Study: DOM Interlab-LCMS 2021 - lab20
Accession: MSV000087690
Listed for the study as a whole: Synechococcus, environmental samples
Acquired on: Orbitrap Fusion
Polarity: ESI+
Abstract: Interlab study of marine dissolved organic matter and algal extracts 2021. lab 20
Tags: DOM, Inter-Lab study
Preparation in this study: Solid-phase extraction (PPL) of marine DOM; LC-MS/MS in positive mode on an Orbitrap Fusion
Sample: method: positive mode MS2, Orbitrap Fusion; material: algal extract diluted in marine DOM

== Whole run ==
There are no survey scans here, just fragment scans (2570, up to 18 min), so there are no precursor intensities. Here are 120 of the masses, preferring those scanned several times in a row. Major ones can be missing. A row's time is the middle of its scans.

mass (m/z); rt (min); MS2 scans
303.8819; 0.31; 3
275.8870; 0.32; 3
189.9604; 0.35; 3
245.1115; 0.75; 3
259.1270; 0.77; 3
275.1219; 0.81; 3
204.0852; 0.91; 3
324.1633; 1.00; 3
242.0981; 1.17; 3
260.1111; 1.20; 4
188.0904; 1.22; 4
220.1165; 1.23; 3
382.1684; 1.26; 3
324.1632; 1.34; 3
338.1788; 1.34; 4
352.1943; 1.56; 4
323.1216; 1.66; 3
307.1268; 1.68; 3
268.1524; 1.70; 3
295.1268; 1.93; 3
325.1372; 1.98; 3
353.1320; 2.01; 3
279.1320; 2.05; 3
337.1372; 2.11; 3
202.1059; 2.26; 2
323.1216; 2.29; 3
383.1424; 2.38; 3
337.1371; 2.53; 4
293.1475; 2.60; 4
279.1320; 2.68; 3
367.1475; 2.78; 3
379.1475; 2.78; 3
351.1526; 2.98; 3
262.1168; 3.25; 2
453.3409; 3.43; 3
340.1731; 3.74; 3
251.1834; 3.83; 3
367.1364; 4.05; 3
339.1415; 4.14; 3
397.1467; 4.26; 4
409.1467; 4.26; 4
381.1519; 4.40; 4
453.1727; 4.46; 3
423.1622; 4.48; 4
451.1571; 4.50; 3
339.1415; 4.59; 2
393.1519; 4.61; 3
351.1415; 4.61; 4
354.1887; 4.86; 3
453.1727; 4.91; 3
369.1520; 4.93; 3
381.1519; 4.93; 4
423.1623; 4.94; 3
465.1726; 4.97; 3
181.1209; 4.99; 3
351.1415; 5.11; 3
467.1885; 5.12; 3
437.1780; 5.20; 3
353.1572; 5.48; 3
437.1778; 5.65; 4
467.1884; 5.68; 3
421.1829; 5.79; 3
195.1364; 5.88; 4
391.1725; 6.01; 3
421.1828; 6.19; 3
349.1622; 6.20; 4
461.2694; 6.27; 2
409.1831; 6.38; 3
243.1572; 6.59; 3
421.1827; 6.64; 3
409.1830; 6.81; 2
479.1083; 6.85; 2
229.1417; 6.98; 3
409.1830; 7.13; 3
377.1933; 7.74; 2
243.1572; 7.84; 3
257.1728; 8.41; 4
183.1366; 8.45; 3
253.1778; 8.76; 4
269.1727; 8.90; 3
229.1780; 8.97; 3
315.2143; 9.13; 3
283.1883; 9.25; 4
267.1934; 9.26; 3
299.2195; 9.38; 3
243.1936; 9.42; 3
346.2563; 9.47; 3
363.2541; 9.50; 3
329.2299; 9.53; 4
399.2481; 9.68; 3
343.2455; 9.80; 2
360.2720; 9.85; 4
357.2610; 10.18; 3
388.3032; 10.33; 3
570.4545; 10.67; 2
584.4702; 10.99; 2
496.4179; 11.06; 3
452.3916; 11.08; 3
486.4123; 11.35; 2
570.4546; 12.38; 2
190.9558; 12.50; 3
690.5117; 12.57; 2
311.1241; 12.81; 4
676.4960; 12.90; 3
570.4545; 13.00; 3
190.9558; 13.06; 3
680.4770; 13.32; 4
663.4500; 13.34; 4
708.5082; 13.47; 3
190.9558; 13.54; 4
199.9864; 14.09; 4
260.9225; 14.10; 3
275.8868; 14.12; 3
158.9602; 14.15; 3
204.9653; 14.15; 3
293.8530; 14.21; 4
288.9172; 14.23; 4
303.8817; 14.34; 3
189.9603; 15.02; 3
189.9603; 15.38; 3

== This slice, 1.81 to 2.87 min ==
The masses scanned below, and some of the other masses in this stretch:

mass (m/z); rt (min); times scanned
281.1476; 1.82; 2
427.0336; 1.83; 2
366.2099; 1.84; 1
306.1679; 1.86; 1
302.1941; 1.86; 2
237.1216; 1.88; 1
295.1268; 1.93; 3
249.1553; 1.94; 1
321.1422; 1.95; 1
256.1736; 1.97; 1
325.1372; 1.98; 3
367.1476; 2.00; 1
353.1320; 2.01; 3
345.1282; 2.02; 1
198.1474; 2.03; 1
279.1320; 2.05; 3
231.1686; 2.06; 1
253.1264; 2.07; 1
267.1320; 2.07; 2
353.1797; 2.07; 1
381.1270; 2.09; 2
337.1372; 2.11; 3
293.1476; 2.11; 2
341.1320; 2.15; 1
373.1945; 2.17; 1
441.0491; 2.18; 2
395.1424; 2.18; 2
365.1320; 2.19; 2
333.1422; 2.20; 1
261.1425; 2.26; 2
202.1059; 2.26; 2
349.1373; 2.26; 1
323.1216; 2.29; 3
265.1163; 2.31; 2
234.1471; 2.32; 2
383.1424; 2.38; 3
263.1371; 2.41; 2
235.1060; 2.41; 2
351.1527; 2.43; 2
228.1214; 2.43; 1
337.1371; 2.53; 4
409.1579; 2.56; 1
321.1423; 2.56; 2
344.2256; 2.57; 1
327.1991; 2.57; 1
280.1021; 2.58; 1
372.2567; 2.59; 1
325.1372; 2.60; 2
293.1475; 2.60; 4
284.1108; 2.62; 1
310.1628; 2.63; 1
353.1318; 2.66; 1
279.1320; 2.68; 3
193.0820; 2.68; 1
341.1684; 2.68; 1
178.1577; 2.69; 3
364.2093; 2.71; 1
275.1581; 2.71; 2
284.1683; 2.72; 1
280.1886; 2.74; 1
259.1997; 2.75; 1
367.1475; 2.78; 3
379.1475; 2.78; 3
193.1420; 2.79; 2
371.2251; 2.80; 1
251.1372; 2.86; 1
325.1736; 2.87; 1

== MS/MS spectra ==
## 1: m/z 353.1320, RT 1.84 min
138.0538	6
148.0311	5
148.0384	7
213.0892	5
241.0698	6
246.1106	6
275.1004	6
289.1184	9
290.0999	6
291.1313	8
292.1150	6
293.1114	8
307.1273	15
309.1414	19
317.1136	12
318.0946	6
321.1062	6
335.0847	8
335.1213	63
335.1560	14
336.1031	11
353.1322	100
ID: Best ion formula, uncertain: C16H21N2O7+. Confidence 0.84.
Assigned peaks: 353.1322 = precursor; 335.1213 = C16H19N2O6+ loss of H2O; 321.1062 = C15H17N2O6+ loss of CH4O; 318.0946 = C16H16NO6+ loss of H2O + NH3; 309.1414 = C15H21N2O5+ loss of CO2; 293.1114 = C14H17N2O5+ loss of C2H4O2; 292.1150 = C15H18NO5+ loss of CH3NO2; 291.1313 = C15H19N2O4+ loss of CH2O3; 290.0999 = C15H16NO5+ loss of CH5NO2; 275.1004 = C14H15N2O4+ loss of C2H6O3; 246.1106 = C14H16NO3+; 213.0892 = C14H13O2+; 148.0384 = C8H6NO2+; 138.0538 = C7H8NO2+

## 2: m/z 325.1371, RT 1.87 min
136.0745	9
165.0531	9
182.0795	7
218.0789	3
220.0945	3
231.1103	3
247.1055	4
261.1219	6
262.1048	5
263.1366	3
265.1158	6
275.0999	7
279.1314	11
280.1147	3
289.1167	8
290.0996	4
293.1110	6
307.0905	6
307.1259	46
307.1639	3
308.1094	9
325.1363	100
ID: Ion C15H21N2O6+, likely [M+H]+ of C15H20N2O6; structure open. Confidence 0.94. Class: Carboxylic acids and derivatives.
Assigned peaks: 325.1363 = precursor; 308.1094 = C15H18NO6+ loss of NH3; 307.1259 = C15H19N2O5+ loss of H2O; 293.1110 = C14H17N2O5+ loss of CH4O; 290.0996 = C15H16NO5+ loss of H2O + NH3; 289.1167 = C15H17N2O4+ loss of 2 H2O; 280.1147 = C14H18NO5+ loss of CH3NO; 279.1314 = C14H19N2O4+ loss of CH2O2; 275.0999 = C14H15N2O4+; 265.1158 = C13H17N2O4+ loss of C2H4O2; 263.1366 = C14H19N2O3+ loss of CH2O3; 262.1048 = C14H16NO4+ loss of CH5NO2; 261.1219 = C14H17N2O3+ loss of CH2O2 + H2O; 247.1055 = C13H15N2O3+ loss of C2H6O3; 231.1103 = C13H15N2O2+ loss of C2H6O4; 220.0945 = C12H14NO3+; 218.0789 = C12H12NO3+; 182.0795 = C9H12NO3+; 165.0531 = C9H9O3+; 136.0745 = C8H10NO+

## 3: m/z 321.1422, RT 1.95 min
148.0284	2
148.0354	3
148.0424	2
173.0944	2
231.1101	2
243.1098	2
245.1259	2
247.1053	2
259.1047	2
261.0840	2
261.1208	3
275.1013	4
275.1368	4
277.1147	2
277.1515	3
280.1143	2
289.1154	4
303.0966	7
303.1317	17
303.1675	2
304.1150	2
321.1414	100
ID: Best ion formula, uncertain: C16H21N2O5+. Confidence 0.79.
Assigned peaks: 321.1414 = precursor; 304.1150 = C16H18NO5+ loss of NH3; 303.1317 = C16H19N2O4+ loss of H2O; 289.1154 = C15H17N2O4+ loss of CH4O; 277.1515 = C15H21N2O3+ loss of CO2; 275.1368 = C15H19N2O3+ loss of CH2O2; 261.1208 = C14H17N2O3+ loss of C2H4O2; 261.0840 = C13H13N2O4+ loss of C3H8O; 259.1047 = C14H15N2O3+ loss of C2H6O2; 247.1053 = C13H15N2O3+ loss of C3H6O2; 245.1259 = C14H17N2O2+ loss of C2H4O3; 243.1098 = C14H15N2O2+ loss of C2H6O3; 231.1101 = C13H15N2O2+ loss of C3H6O3; 173.0944 = C12H13O+

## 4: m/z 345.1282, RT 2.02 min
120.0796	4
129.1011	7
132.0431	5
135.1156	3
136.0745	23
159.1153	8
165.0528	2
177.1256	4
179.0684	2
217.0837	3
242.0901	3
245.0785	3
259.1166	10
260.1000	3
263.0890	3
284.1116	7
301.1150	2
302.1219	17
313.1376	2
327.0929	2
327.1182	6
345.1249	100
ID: Reads as calcium adduct ion (CaC11H26N2O6Na+). Confidence 0.54.

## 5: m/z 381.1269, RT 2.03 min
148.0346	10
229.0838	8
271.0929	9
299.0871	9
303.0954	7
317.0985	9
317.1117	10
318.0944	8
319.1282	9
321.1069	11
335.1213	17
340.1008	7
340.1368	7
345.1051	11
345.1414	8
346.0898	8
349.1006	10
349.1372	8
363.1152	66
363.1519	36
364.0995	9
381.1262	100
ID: Best ion formula, uncertain: C17H21N2O8+. A better scan would help confirm this. Confidence 0.86.
Assigned peaks: 381.1262 = precursor; 364.0995 = C17H18NO8+ loss of NH3; 363.1152 = C17H19N2O7+ loss of H2O; 349.1006 = C16H17N2O7+ loss of CH4O; 346.0898 = C17H16NO7+ loss of H2O + NH3; 345.1051 = C17H17N2O6+ loss of 2 H2O; 335.1213 = C16H19N2O6+ loss of CH2O2; 318.0944 = C16H16NO6+ loss of CH5NO2; 303.0954 = C15H15N2O5+ loss of C2H6O3; 229.0838 = C14H13O3+

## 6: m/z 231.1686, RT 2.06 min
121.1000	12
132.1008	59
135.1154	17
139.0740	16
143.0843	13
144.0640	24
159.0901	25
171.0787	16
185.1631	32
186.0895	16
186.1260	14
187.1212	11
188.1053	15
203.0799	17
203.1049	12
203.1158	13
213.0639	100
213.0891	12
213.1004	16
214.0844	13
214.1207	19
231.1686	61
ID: Best ion formula, uncertain: C11H23N2O3+. A better scan would help confirm this.

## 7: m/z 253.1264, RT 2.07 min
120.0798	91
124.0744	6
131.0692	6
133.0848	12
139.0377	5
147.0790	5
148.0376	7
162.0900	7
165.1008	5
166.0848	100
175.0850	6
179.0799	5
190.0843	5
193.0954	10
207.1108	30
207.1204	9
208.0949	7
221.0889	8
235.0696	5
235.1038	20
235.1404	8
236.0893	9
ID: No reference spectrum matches. Formula: undetermined. Fragments with one fitting formula: 166.0848 C9H12NO2+, 165.1008 C9H13N2O+, 148.0376 C8H6NO2+, 133.0848 C6H13O3+, 131.0692 C6H11O3+, 124.0744 C7H10NO+.

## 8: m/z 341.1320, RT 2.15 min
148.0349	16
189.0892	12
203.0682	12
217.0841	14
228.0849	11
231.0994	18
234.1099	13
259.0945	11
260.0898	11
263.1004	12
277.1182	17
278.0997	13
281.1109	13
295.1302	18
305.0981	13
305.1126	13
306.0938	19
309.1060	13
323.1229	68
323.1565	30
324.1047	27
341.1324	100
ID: Composition C15H21N2O7+; not identified further. Confidence 0.95.
Assigned peaks: 341.1324 = precursor; 324.1047 = C15H18NO7+ loss of NH3; 309.1060 = C14H17N2O6+ loss of CH4O; 306.0938 = C15H16NO6+ loss of H2O + NH3; 281.1109 = C13H17N2O5+ loss of C2H4O2; 278.0997 = C14H16NO5+ loss of CH5NO2; 263.1004 = C13H15N2O4+ loss of C2H6O3; 260.0898 = C14H14NO4+; 234.1099 = C13H16NO3+; 231.0994 = C14H15O3+; 228.0849 = C10H14NO5+; 217.0841 = C13H13O3+; 203.0682 = C12H11O3+; 189.0892 = C12H13O2+

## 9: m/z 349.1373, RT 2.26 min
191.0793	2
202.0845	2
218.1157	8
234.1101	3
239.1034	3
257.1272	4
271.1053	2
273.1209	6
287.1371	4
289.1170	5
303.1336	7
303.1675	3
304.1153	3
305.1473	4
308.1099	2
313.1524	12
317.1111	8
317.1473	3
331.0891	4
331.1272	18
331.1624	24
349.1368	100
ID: Composition C17H21N2O6+; not identified further.

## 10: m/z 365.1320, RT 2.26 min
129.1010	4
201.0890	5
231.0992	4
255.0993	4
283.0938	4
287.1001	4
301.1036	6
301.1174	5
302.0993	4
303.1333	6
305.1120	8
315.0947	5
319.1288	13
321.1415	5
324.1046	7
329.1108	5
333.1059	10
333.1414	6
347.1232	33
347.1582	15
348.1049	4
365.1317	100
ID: Best ion formula, uncertain: C17H21N2O7+. A better scan would help confirm this.

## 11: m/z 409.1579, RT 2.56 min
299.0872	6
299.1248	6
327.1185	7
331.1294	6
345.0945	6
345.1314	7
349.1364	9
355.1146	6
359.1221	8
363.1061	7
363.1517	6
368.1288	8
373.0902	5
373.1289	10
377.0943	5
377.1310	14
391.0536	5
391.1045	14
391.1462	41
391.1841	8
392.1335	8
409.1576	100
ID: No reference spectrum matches. Formula: undetermined. Losses from the precursor: H2O to 391.1462, CH4O to 377.1310, CH2O2 to 363.1517, C2H4O2 to 349.1364.

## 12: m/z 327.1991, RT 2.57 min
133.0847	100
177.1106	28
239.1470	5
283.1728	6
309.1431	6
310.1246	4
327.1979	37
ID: [M+H]+ of C14H30O8, probably heptaethylene glycol, OCCOCCOCCOCCOCCOCCOCCO. Confidence 0.87. Class: Organooxygen compounds.
Structure candidates for C14H30O8 [M+H]+, most likely first: heptaethylene glycol, OCCOCCOCCOCCOCCOCCOCCO, p=0.87; none of these, p=0.13
Assigned peaks: 327.1979 = precursor; 283.1728 = C12H27O7+ loss of C2H4O; 239.1470 = C10H23O6+ (piece *OCCOCCOCCOCCOCCO); 177.1106 = C8H17O4+ (piece *CCOCCOCCOCCO); 133.0847 = C6H13O3+ (piece *CCOCCOCCO)

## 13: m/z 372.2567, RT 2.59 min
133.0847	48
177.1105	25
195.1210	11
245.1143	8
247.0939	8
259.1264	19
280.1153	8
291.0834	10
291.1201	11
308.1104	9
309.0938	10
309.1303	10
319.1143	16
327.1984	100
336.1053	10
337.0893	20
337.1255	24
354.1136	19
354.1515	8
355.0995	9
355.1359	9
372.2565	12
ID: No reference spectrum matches. Formula: undetermined. Losses from the precursor: C2H7N to 327.1984. Fragments with one fitting formula: 133.0847 C6H13O3+.

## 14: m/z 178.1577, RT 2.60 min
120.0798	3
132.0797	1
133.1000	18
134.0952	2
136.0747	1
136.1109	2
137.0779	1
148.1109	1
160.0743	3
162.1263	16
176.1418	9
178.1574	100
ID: Ion C12H20N+, likely [M+H]+ of C12H19N; structure open. Confidence 0.98. Class: Benzene and substituted derivatives.
Structure candidates for C12H19N [M+H]+, most likely first: 2,6-Diisopropylaniline, CC(C)c1cccc(C(C)C)c1N, p=0.31; none of these, p=0.69
Assigned peaks: 178.1574 = precursor; 162.1263 = C11H16N+ loss of CH4; 148.1109 = C10H14N+ loss of C2H6; 136.1109 = C9H14N+ loss of C3H6; 134.0952 = C9H12N+ loss of C3H8; 133.1000 = C10H13+ loss of C2H7N; 120.0798 = C8H10N+ loss of C4H10

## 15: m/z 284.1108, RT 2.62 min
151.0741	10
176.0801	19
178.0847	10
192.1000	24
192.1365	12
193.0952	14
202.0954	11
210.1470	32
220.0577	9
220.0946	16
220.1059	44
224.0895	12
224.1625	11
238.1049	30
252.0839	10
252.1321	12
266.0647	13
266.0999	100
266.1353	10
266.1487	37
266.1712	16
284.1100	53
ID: Ion C13H18NO6+, likely [M+H]+ of C13H17NO6; structure open.

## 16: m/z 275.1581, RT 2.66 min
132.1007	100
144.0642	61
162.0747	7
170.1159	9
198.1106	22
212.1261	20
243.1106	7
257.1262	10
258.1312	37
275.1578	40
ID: Ion C12H23N2O5+, likely [M+H]+ of C12H22N2O5; structure open. Confidence 0.98. Class: Carboxylic acids and derivatives.
Assigned peaks: 275.1578 = precursor; 258.1312 = C12H20NO5+ loss of NH3; 212.1261 = C11H18NO3+ loss of CH5NO2; 198.1106 = C10H16NO3+ loss of C2H7NO2; 170.1159 = C9H16NO2+; 162.0747 = C6H12NO4+; 144.0642 = C6H10NO3+; 132.1007 = C6H14NO2+

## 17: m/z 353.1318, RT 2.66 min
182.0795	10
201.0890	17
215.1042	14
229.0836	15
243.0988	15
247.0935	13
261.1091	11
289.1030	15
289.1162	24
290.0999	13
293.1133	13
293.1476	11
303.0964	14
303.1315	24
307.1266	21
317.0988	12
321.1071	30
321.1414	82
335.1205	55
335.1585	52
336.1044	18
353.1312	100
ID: Best ion formula, uncertain: C16H21N2O7+. Confidence 0.75.
Assigned peaks: 353.1312 = precursor; 336.1044 = C16H18NO7+ loss of NH3; 335.1205 = C16H19N2O6+ loss of H2O; 307.1266 = C15H19N2O5+ loss of CH2O2; 290.0999 = C15H16NO5+ loss of CH5NO2; 289.1162 = C15H17N2O4+ loss of CH2O2 + H2O; 261.1091 = C15H17O4+ loss of CH4N2O3; 247.0935 = C14H15O4+; 243.0988 = C15H15O3+; 229.0836 = C14H13O3+; 215.1042 = C14H15O2+; 201.0890 = C13H13O2+; 182.0795 = C9H12NO3+

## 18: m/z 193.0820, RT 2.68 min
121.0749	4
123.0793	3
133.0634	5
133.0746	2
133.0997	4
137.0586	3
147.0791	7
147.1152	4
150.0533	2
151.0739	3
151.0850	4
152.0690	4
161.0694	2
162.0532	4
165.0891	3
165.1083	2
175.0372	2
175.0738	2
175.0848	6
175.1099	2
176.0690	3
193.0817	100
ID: Best ion formula, uncertain: C9H14NaO3+. The call may need more than this one scan.

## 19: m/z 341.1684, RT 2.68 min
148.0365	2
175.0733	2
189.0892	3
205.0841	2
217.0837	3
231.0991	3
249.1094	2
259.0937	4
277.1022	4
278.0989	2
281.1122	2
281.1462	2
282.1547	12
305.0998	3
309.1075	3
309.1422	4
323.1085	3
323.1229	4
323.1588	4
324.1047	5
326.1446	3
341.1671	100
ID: Best ion formula, uncertain: C16H25N2O6+. Confidence 0.52.
Assigned peaks: 341.1671 = precursor; 326.1446 = C15H22N2O6+•; 309.1422 = C15H21N2O5+ loss of CH4O; 282.1547 = C14H22N2O4+•; 281.1462 = C14H21N2O4+ loss of C2H4O2; 278.0989 = C14H16NO5+; 259.0937 = C15H15O4+; 249.1094 = C14H17O4+ loss of C2H8N2O2; 231.0991 = C14H15O3+; 217.0837 = C13H13O3+; 205.0841 = C12H13O3+; 189.0892 = C12H13O2+; 175.0733 = C11H11O2+

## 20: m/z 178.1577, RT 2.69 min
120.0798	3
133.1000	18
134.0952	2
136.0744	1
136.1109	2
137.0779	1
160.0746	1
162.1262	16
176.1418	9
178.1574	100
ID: Ion C12H20N+, likely [M+H]+ of C12H19N; structure open. Confidence 0.98. Class: Benzene and substituted derivatives.
Structure candidates for C12H19N [M+H]+, most likely first: 2,6-Diisopropylaniline, CC(C)c1cccc(C(C)C)c1N, p=0.31; none of these, p=0.69
Assigned peaks: 178.1574 = precursor; 162.1262 = C11H16N+ loss of CH4; 136.1109 = C9H14N+ loss of C3H6; 134.0952 = C9H12N+ loss of C3H8; 133.1000 = C10H13+ loss of C2H7N; 120.0798 = C8H10N+ loss of C4H10

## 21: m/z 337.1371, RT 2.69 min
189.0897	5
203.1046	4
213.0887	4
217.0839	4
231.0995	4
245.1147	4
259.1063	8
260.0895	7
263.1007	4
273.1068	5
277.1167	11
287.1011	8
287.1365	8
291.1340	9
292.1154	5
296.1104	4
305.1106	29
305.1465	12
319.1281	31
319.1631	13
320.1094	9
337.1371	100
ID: Best ion formula, uncertain: C16H21N2O6+. Confidence 0.81.
Assigned peaks: 337.1371 = precursor; 320.1094 = C16H18NO6+ loss of NH3; 305.1106 = C15H17N2O5+ loss of CH4O; 296.1104 = C14H18NO6+ loss of C2H3N; 292.1154 = C15H18NO5+ loss of CH3NO; 277.1167 = C14H17N2O4+ loss of C2H4O2; 263.1007 = C13H15N2O4+ loss of C3H6O2; 260.0895 = C14H14NO4+ loss of C2H7NO2; 259.1063 = C14H15N2O3+ loss of C2H6O3; 245.1147 = C15H17O3+ loss of CH4N2O3; 231.0995 = C14H15O3+; 217.0839 = C13H13O3+; 213.0887 = C14H13O2+; 203.1046 = C13H15O2+; 189.0897 = C12H13O2+

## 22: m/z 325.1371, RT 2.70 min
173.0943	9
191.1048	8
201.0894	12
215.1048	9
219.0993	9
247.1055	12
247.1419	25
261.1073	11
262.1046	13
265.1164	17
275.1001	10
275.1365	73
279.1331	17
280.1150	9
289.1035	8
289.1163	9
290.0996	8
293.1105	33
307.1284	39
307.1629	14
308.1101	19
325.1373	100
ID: Composition C15H21N2O6+; not identified further. A better scan would help confirm this. Confidence 0.97.
Assigned peaks: 325.1373 = precursor; 308.1101 = C15H18NO6+ loss of NH3; 293.1105 = C14H17N2O5+ loss of CH4O; 290.0996 = C15H16NO5+ loss of H2O + NH3; 289.1163 = C15H17N2O4+ loss of 2 H2O; 280.1150 = C14H18NO5+ loss of CH3NO; 275.1001 = C14H15N2O4+; 265.1164 = C13H17N2O4+ loss of C2H4O2; 262.1046 = C14H16NO4+ loss of CH5NO2; 247.1419 = C14H19N2O2+ loss of CH2O4; 247.1055 = C13H15N2O3+ loss of C2H6O3; 219.0993 = C13H15O3+; 215.1048 = C14H15O2+; 201.0894 = C13H13O2+; 191.1048 = C12H15O2+; 173.0943 = C12H13O+

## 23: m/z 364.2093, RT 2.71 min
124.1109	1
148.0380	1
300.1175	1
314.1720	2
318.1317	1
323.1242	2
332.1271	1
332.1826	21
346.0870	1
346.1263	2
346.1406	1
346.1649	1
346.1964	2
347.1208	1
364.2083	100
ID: Ion C20H30NO5+, likely [M+H]+ of C20H29NO5; structure open. Confidence 0.81.
Assigned peaks: 364.2083 = precursor; 332.1826 = C19H26NO4+ loss of CH4O; 314.1720 = C19H24NO3+; 148.0380 = C8H6NO2+; 124.1109 = C8H14N+

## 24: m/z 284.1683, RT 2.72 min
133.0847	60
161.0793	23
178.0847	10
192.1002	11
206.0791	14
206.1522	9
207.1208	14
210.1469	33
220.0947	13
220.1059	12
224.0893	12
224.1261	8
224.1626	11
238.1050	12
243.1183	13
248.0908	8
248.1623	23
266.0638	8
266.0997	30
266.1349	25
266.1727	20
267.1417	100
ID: Ion C11H26NO7+, likely [M+NH4]+ of C11H22O7; structure open.

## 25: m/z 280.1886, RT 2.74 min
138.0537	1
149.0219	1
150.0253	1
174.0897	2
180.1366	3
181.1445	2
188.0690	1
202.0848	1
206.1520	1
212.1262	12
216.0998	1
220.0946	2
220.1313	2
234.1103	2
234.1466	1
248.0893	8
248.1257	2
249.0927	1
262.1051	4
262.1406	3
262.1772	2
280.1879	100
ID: Best ion formula, uncertain: C16H26NO3+.

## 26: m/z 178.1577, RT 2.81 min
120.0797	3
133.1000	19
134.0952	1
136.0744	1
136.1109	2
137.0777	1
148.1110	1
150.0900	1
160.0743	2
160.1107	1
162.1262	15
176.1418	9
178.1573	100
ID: Ion C12H20N+, likely [M+H]+ of C12H19N; structure open. Confidence 0.98. Class: Benzene and substituted derivatives.
Structure candidates for C12H19N [M+H]+, most likely first: 2,6-Diisopropylaniline, CC(C)c1cccc(C(C)C)c1N, p=0.31; none of these, p=0.69
Assigned peaks: 178.1573 = precursor; 162.1262 = C11H16N+ loss of CH4; 148.1110 = C10H14N+ loss of C2H6; 136.1109 = C9H14N+ loss of C3H6; 134.0952 = C9H12N+ loss of C3H8; 133.1000 = C10H13+ loss of C2H7N; 120.0797 = C8H10N+ loss of C4H10

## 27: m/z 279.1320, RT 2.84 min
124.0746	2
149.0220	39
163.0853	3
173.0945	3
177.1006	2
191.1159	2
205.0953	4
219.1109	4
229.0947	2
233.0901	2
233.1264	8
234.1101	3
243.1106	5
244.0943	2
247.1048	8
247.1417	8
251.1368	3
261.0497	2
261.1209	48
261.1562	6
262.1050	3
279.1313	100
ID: Composition C14H19N2O4+; not identified further. Confidence 0.91.
Assigned peaks: 279.1313 = precursor; 262.1050 = C14H16NO4+ loss of NH3; 261.1209 = C14H17N2O3+ loss of H2O; 251.1368 = C13H19N2O3+ loss of CO; 247.1048 = C13H15N2O3+ loss of CH4O; 244.0943 = C14H14NO3+ loss of H2O + NH3; 243.1106 = C14H15N2O2+ loss of 2 H2O; 234.1101 = C13H16NO3+ loss of CH3NO; 233.1264 = C13H17N2O2+ loss of CH2O2; 233.0901 = C12H13N2O3+ loss of C2H6O; 229.0947 = C13H13N2O2+; 219.1109 = C12H15N2O2+ loss of C2H4O2; 205.0953 = C11H13N2O2+ loss of C3H6O2; 191.1159 = C11H15N2O+ loss of C3H4O3; 177.1006 = C10H13N2O+; 173.0945 = C12H13O+; 163.0853 = C9H11N2O+; 149.0220 = C8H5O3+; 124.0746 = C7H10NO+

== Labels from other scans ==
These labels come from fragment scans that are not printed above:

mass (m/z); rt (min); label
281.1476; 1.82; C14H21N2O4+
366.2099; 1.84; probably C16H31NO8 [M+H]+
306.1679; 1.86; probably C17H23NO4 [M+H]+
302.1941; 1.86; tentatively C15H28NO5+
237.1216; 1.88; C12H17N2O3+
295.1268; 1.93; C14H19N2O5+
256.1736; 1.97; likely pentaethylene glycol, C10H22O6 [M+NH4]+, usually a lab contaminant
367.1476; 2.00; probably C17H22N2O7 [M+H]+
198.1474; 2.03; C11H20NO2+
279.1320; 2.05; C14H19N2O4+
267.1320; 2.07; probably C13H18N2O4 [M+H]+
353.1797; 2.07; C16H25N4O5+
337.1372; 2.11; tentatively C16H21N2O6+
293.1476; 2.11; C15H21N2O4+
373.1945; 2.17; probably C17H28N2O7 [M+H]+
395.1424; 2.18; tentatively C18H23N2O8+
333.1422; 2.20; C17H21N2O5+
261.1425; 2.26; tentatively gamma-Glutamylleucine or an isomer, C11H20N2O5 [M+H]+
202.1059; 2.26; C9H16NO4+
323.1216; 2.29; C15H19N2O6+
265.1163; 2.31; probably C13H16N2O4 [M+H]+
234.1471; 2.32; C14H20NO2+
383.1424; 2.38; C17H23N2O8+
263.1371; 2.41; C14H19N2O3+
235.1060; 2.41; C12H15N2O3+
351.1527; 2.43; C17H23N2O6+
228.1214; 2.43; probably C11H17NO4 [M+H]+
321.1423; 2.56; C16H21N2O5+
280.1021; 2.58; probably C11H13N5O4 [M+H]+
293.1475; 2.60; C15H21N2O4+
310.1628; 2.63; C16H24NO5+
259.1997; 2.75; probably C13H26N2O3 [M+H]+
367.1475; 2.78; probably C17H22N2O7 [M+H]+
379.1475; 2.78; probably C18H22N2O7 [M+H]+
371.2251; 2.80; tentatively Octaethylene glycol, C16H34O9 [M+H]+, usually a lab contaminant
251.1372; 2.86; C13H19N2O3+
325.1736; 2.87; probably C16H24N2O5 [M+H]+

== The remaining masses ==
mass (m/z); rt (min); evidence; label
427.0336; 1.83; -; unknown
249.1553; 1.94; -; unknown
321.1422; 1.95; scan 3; tentatively C16H21N2O5+
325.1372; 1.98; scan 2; probably C15H20N2O6 [M+H]+
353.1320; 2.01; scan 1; tentatively C16H21N2O7+
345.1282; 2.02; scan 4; probably a calcium adduct ion
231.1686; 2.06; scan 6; tentatively C11H23N2O3+
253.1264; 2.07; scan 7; unknown
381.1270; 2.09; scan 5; tentatively C17H21N2O8+
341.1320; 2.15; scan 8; C15H21N2O7+
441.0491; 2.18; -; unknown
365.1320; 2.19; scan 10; tentatively C17H21N2O7+
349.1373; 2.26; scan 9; probably C17H21N2O6+
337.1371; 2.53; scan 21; tentatively C16H21N2O6+
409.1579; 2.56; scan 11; unknown
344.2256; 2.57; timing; probably [M+NH4]+ of the molecule that gives 327.1991 (likely heptaethylene glycol), usually a lab contaminant
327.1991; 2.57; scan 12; likely heptaethylene glycol, C14H30O8 [M+H]+, usually a lab contaminant
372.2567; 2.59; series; likely a PEG-type polymer or detergent, in a series 44.026 Da apart in neutral mass
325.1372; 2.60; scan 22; probably C15H21N2O6+
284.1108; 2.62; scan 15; probably C13H17NO6 [M+H]+
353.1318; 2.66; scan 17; tentatively C16H21N2O7+
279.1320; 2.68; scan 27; C14H19N2O4+
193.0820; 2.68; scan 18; tentatively C9H14NaO3+
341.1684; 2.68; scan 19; tentatively C16H25N2O6+
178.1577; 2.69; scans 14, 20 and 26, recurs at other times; probably C12H19N [M+H]+ (perhaps background, or a peak's tail)
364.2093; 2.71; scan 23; probably C20H29NO5 [M+H]+
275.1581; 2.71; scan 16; probably C12H22N2O5 [M+H]+
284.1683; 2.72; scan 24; probably C11H22O7 [M+NH4]+, in a PEG-type series, so probably a contaminant
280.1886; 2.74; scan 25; tentatively C16H26NO3+
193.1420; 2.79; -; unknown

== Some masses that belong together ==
- At 2.57 min, 2 masses probably come from one molecule, likely heptaethylene glycol (C14H30O8), usually a lab contaminant: 327.1991 [M+H]+ and 344.2256 [M+NH4]+.